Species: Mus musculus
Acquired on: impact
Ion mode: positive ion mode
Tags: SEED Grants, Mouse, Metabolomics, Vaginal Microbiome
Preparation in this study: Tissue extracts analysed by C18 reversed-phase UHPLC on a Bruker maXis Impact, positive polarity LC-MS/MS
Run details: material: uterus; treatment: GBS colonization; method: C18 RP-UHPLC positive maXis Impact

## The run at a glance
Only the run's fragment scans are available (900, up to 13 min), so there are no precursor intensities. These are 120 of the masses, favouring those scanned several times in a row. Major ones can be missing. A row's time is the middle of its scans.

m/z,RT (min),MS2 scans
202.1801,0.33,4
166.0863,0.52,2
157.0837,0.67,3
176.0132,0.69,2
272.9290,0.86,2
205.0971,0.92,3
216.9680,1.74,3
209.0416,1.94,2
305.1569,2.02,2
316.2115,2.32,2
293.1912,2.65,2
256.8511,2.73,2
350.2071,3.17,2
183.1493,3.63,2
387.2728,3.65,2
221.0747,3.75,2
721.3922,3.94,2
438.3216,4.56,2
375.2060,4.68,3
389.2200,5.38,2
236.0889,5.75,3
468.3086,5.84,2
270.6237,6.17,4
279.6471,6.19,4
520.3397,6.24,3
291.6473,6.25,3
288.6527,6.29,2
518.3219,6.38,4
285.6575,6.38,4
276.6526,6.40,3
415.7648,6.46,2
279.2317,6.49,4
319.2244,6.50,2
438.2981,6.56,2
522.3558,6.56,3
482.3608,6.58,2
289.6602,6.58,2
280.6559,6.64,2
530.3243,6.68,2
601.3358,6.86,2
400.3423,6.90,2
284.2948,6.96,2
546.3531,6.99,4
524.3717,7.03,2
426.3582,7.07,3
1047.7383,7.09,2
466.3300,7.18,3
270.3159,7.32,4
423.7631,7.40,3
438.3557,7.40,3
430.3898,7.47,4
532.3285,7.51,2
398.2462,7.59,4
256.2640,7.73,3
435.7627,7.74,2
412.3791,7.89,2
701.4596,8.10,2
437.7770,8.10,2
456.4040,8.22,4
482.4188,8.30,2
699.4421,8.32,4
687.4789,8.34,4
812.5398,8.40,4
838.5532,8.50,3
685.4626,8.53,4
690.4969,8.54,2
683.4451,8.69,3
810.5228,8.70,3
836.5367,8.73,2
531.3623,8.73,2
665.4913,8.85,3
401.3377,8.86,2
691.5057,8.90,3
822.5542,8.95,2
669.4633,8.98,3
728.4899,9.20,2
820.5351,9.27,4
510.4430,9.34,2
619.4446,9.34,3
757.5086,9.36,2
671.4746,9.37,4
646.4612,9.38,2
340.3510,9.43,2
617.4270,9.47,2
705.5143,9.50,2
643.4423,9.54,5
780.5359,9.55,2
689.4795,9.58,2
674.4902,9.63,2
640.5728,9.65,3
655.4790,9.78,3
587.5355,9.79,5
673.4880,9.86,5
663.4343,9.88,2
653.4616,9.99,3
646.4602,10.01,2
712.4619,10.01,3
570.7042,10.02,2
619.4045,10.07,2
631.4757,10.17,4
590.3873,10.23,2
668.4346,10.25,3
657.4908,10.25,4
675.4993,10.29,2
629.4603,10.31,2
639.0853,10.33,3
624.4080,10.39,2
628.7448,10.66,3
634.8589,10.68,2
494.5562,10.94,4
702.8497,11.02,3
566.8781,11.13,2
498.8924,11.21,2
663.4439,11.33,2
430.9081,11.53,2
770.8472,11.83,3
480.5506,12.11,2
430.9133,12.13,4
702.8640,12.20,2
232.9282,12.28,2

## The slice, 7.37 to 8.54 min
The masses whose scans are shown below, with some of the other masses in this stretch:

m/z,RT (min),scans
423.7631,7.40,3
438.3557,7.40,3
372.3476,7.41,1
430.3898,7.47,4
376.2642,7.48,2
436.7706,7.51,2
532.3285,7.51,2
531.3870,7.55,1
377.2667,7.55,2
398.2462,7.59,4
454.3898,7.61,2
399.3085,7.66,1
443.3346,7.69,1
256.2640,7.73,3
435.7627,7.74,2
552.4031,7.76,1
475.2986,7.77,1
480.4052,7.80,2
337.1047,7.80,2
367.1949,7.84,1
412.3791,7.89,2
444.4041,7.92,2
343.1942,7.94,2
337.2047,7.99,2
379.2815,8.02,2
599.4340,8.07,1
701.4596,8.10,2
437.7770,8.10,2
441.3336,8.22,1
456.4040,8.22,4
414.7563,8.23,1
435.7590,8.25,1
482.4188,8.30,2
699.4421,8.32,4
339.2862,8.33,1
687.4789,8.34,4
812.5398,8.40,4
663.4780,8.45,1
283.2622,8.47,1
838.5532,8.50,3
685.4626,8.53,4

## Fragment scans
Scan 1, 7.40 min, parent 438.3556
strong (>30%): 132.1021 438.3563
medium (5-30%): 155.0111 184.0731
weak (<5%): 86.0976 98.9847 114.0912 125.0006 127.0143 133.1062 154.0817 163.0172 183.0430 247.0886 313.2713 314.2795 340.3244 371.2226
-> Ion C24H49NNaO4+, likely [M+Na]+ of C24H49NO4; structure open. A better scan would help confirm this. (p = 0.73).
Ranked candidates for C24H49NO4 [M+Na]+: CCCCCCCCCCCCCCCCCC(=O)OCCN(CCO)CCO, p=37%; not listed, p=63%
Annotated peaks: 86.0976 C5H12N+; 114.0912 C6H12NO+; 132.1021 C6H14NO2+; 438.3563 C24H49NNaO4+ (precursor)

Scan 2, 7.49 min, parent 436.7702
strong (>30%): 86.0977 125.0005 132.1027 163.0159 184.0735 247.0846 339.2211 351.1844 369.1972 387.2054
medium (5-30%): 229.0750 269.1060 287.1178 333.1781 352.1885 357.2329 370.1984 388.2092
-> Low-mass fragments fit 132.1027 C6H14NO2+.

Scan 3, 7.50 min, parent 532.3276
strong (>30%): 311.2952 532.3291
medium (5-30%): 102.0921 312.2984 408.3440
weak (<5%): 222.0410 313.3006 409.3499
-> Formula candidates: C31H50NO2S2+, score 0.19. Low-mass fragments fit 102.0921 C5H12NO+.

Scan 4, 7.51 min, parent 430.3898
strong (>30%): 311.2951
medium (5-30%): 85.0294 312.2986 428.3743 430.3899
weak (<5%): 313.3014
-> [M]+ of C25H52NO4; a weak lead is bis(2-hydroxyethyl)-methyl-(2-octadecanoyloxyethyl)azanium, CCCCCCCCCCCCCCCCCC(=O)OCC[N+](C)(CCO)CCO or something close to it. (p = 0.62).
Annotated peaks: 85.0294 C4H5O2+; 311.2951 C20H39O2+; 430.3899 C25H52NO4+ (precursor)

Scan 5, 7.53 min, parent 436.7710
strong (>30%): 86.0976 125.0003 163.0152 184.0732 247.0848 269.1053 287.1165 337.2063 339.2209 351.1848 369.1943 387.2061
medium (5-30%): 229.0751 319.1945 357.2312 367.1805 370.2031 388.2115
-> Unknown.

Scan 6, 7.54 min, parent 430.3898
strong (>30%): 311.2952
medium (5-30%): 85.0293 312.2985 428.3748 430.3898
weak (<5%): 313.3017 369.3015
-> Best ion formula, uncertain: C25H52NO4+. (p = 0.69).
Ranked candidates for C25H52NO4 [M]+: bis(2-hydroxyethyl)-methyl-(2-octadecanoyloxyethyl)azanium, CCCCCCCCCCCCCCCCCC(=O)OCC[N+](C)(CCO)CCO, p=21%; not listed, p=79%
Annotated peaks: 85.0293 C4H5O2+; 311.2952 C20H39O2+; 430.3898 C25H52NO4+ (precursor)

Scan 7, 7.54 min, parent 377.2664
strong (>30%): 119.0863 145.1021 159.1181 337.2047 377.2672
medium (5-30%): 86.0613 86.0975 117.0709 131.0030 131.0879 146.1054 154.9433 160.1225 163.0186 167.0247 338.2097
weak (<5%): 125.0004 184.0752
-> Tentatively the lipid MG 18:2 (C21H38O4, [M+Na]+). This ion alone may not settle the call. (p = 0.67).
Annotated peaks: 117.0709 C9H9+; 119.0863 C9H11+; 145.1021 C11H13+; 159.1181 C12H15+; 377.2672 C21H38NaO4+ (precursor)

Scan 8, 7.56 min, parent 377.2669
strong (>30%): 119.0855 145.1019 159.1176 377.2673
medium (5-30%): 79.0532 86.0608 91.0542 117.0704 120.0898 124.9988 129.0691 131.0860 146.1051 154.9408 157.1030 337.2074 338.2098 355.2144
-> Tentatively the lipid MG 18:2 (C21H38O4, [M+Na]+). This ion alone may not settle the call. (p = 0.65).
Annotated peaks: 91.0542 C7H7+; 117.0704 C9H9+; 119.0855 C9H11+; 131.0860 C10H11+; 145.1019 C11H13+; 159.1176 C12H15+; 377.2673 C21H38NaO4+ (precursor)

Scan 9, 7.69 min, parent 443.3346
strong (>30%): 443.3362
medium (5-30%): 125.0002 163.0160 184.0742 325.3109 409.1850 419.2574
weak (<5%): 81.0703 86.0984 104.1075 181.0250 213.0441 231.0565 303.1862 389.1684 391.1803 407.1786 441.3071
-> Low-mass fragments fit 104.1075 C5H14NO+, 81.0703 C6H9+.

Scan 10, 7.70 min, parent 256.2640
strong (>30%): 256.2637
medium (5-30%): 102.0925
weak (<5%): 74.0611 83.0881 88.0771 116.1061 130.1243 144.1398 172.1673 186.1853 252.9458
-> Ion formula C16H34NO+; adduct and structure open. A better scan would help confirm this.

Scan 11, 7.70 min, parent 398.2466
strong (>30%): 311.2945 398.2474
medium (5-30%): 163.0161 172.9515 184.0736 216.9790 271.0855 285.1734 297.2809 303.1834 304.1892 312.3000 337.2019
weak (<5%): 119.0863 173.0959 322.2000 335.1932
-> Best ion formula, uncertain: C26H33NNaO+. This ion alone may not settle the call. Much of the strong signal is not assigned to this ion.

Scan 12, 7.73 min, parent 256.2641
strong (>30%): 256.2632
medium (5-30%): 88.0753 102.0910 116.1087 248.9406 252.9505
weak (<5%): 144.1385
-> [M+H]+ of C16H33NO; a weak lead is Palmitamide, CCCCCCCCCCCCCCCC(N)=O or something close to it. (p = 0.61). Likely class: Fatty Acyls.
Ranked candidates for C16H33NO [M+H]+: Palmitamide, CCCCCCCCCCCCCCCC(N)=O, p=17%; N-methylpentadecanamide, CCCCCCCCCCCCCCC(=O)NC, p=6%; N-ethyltetradecanamide, CCCCCCCCCCCCCC(=O)NCC, p=4%; not listed, p=73%
Annotated peaks: 88.0753 C4H10NO+; 102.0910 C5H12NO+; 144.1385 C8H18NO+; 256.2632 C16H34NO+ (precursor)

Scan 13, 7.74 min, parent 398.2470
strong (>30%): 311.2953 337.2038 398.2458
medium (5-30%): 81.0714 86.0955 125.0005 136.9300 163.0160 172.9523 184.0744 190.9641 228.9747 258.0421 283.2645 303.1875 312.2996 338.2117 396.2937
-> Unknown.

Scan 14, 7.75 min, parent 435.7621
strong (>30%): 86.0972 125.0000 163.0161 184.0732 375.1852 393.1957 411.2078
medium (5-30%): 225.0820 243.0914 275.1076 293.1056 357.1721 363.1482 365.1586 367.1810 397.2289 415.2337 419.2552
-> Low-mass fragments fit 86.0972 C5H12N+.

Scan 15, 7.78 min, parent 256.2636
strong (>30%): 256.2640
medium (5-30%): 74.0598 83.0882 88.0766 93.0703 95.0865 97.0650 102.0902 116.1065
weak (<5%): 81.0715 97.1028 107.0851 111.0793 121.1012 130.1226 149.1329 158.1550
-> Ion C16H34NO+, likely [M+H]+ of C16H33NO; structure open. (p = 0.90). Likely class: Fatty Acyls.
Annotated peaks: 74.0598 C3H8NO+; 88.0766 C4H10NO+; 93.0703 C7H9+; 95.0865 C7H11+; 97.0650 C6H9O+; 107.0851 C8H11+; 116.1065 C6H14NO+; 121.1012 C9H13+; 130.1226 C7H16NO+; 158.1550 C9H20NO+; 256.2640 C16H34NO+ (precursor)

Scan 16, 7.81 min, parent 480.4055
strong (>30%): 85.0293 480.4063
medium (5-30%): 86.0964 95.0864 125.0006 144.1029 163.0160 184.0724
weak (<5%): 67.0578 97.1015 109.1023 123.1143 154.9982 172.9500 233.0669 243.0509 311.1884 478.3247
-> Low-mass fragments fit 97.1015 C7H13+, 86.0964 C5H12N+.

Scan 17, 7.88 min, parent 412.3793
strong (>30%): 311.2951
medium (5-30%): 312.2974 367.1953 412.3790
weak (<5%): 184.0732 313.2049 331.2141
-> Formula candidates: C25H50NO3+, score 0.25.

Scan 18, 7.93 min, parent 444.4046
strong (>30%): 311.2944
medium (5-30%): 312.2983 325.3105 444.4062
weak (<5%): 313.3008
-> Best ion formula, uncertain: C26H54NO4+. (p = 0.68).
Ranked candidates for C26H54NO4 [M]+: CCCCCCCCCCCCCCCCCC(=O)OCC[N+](C)(C)CCOCCO (in silico), p=11%; not listed, p=89%
Annotated peaks: 311.2944 C20H39O2+; 325.3105 C21H41O2+; 444.4062 C26H54NO4+ (precursor)

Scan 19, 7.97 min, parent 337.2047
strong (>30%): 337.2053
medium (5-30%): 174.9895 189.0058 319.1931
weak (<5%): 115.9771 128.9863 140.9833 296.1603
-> Best ion formula, uncertain: C19H30ClN2O+.

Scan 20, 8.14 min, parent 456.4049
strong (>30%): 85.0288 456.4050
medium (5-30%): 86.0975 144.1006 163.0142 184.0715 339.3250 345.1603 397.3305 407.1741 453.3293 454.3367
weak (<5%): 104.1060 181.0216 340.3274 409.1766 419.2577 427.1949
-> Ion formula C27H54NO4+; adduct and structure open. A better scan would help confirm this.

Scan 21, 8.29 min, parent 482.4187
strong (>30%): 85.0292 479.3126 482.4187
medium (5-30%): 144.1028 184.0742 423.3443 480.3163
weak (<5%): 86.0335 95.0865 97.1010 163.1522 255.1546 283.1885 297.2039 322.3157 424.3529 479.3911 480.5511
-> Low-mass fragments fit 144.1028 C7H14NO2+, 97.1010 C7H13+.

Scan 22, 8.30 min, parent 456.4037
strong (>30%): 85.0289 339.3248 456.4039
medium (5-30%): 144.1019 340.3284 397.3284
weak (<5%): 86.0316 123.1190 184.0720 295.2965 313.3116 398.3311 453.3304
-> Best ion formula, uncertain: C27H54NO4+. A better scan would help confirm this. (p = 0.83).
Annotated peaks: 85.0289 C4H5O2+; 144.1019 C7H14NO2+

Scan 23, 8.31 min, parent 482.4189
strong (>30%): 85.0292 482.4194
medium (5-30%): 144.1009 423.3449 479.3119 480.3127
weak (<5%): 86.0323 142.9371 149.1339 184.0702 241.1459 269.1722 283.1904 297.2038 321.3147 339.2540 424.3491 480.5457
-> Best ion formula, uncertain: C29H56NO4+. A better scan would help confirm this. (p = 0.63).
Annotated peaks: 85.0292 C4H5O2+; 283.1904 C16H27O4+; 482.4194 C29H56NO4+ (precursor)

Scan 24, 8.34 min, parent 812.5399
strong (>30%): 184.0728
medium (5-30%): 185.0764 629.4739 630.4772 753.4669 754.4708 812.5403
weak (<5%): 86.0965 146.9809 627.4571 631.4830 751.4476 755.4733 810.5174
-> Best ion formula, uncertain: C42H80NNaO10P+. (p = 0.62) Likely class: Glycerophospholipids.

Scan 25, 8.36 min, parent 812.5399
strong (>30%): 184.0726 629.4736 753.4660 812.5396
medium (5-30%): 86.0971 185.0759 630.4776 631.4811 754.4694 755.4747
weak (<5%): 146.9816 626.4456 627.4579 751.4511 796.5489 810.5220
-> Best ion formula, uncertain: C42H80NNaO10P+.

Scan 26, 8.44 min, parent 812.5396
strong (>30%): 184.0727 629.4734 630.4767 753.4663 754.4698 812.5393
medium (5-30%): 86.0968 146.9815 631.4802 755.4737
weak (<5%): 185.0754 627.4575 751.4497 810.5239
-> Best ion formula, uncertain: C42H80NNaO10P+.

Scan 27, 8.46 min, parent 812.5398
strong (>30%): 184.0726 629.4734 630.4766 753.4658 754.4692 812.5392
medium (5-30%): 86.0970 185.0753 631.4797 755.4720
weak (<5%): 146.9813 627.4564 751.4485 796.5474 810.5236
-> Best ion formula, uncertain: C42H80NNaO10P+. This ion alone may not settle the call. (p = 0.89).
Annotated peaks: 86.0970 C5H12N+; 146.9813 C2H5NaO4P+; 627.4564 C39H64O4P+; 812.5392 C42H80NNaO10P+ (precursor)

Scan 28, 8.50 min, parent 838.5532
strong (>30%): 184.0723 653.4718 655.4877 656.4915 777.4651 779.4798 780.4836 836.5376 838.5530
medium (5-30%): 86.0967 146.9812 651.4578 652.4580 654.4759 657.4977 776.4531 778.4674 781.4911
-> Mass differences fit C3H9N to 779.4798. Low-mass fragments fit 86.0967 C5H12N+.

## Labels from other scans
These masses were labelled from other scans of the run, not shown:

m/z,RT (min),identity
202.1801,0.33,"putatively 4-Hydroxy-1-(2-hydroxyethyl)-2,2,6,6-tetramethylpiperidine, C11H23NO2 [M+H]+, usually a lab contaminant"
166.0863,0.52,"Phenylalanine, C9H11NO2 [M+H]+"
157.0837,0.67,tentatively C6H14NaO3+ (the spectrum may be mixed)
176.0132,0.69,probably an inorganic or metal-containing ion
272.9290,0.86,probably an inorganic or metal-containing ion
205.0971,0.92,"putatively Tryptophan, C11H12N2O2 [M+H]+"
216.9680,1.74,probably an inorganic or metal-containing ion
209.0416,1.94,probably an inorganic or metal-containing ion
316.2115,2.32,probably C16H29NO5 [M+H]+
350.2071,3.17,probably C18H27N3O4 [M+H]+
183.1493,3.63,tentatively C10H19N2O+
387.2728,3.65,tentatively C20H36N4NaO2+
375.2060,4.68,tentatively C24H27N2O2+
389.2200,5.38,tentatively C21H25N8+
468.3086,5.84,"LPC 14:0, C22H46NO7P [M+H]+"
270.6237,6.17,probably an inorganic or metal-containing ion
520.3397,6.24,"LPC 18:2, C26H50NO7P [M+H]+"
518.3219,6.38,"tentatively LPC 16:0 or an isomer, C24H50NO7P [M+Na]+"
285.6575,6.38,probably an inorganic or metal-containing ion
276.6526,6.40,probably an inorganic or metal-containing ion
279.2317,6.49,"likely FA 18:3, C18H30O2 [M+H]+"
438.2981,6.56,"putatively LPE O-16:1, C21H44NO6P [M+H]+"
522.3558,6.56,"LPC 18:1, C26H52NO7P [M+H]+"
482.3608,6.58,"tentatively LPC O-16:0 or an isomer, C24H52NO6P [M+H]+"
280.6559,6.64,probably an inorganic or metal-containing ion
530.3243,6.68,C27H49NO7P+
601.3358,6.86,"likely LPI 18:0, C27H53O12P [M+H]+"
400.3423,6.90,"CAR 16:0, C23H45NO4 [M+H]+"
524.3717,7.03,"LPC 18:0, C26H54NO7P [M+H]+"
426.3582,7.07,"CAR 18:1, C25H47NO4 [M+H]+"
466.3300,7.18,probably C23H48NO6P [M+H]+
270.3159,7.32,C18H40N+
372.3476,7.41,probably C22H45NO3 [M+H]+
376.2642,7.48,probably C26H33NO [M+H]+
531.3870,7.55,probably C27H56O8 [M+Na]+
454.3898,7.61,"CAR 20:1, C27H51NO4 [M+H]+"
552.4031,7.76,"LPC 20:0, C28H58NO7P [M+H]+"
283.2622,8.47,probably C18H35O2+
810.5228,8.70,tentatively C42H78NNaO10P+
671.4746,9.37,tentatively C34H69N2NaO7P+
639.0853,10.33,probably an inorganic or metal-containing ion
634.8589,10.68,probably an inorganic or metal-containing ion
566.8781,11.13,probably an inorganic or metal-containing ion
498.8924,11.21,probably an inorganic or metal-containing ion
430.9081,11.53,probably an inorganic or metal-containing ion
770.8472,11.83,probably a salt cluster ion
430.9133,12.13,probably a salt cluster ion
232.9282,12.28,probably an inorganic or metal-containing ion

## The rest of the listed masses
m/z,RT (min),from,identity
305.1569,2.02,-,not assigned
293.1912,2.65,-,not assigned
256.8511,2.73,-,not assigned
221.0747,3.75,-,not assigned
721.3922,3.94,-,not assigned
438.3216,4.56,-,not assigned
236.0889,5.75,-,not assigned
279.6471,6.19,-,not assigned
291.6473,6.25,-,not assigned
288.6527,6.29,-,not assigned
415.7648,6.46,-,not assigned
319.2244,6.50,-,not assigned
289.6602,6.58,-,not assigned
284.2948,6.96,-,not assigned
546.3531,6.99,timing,probably [M+Na]+ of the molecule that gives 524.3717 (LPC 18:0)
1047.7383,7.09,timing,probably [2M+H]+ of the molecule that gives 524.3717 (LPC 18:0)
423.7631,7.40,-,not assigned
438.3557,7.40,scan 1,probably C24H49NO4 [M+Na]+
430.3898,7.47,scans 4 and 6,"tentatively bis(2-hydroxyethyl)-methyl-(2-octadecanoyloxyethyl)azanium or an isomer, C25H52NO4 [M]+, usually a lab contaminant"
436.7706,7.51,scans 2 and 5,not assigned
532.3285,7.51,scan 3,not assigned
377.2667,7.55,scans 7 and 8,"tentatively MG 18:2, C21H38O4 [M+Na]+"
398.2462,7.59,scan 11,tentatively C26H33NNaO+ (the spectrum may be mixed)
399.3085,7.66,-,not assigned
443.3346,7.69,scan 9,not assigned
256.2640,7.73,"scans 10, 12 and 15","tentatively Palmitamide or an isomer, C16H33NO [M+H]+, usually a lab contaminant"
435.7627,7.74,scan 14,not assigned
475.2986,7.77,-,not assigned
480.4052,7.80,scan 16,not assigned
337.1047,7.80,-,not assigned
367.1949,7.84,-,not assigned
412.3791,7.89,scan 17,not assigned
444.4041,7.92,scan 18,tentatively C26H54NO4+
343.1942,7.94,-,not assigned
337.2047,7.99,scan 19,tentatively C19H30ClN2O+
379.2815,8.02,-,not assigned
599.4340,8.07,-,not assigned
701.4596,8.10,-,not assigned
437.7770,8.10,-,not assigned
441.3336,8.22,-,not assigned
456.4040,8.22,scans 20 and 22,probably C27H54NO4+
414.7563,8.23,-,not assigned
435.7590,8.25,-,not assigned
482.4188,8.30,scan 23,tentatively C29H56NO4+
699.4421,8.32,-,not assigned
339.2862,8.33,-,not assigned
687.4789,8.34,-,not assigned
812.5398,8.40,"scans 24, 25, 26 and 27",tentatively C42H80NNaO10P+
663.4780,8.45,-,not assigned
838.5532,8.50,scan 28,not assigned
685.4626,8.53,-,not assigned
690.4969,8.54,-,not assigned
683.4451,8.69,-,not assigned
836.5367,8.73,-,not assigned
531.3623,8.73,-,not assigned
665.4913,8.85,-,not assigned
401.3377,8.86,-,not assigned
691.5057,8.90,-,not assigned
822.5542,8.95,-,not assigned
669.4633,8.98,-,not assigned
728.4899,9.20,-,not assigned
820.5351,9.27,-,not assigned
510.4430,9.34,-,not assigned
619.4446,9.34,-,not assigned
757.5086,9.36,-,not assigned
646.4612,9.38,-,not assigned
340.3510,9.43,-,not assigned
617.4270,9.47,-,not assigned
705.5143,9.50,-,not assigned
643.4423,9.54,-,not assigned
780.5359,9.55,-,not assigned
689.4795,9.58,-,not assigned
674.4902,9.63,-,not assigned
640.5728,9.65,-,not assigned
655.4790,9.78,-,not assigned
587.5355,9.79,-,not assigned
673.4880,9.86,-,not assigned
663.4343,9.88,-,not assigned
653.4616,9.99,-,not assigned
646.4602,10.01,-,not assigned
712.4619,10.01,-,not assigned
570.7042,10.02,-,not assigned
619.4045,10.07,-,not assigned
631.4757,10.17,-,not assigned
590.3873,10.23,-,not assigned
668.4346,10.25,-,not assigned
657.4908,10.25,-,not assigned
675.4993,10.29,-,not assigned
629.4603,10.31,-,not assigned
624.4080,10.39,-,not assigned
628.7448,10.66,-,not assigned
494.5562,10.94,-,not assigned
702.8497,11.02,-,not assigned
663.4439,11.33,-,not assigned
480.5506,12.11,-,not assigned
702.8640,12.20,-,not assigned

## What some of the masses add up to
- At 7.03 min, 3 masses probably come from one molecule, LPC 18:0 (C26H54NO7P): 524.3717 [M+H]+, 546.3531 [M+Na]+ and 1047.7383 [2M+H]+.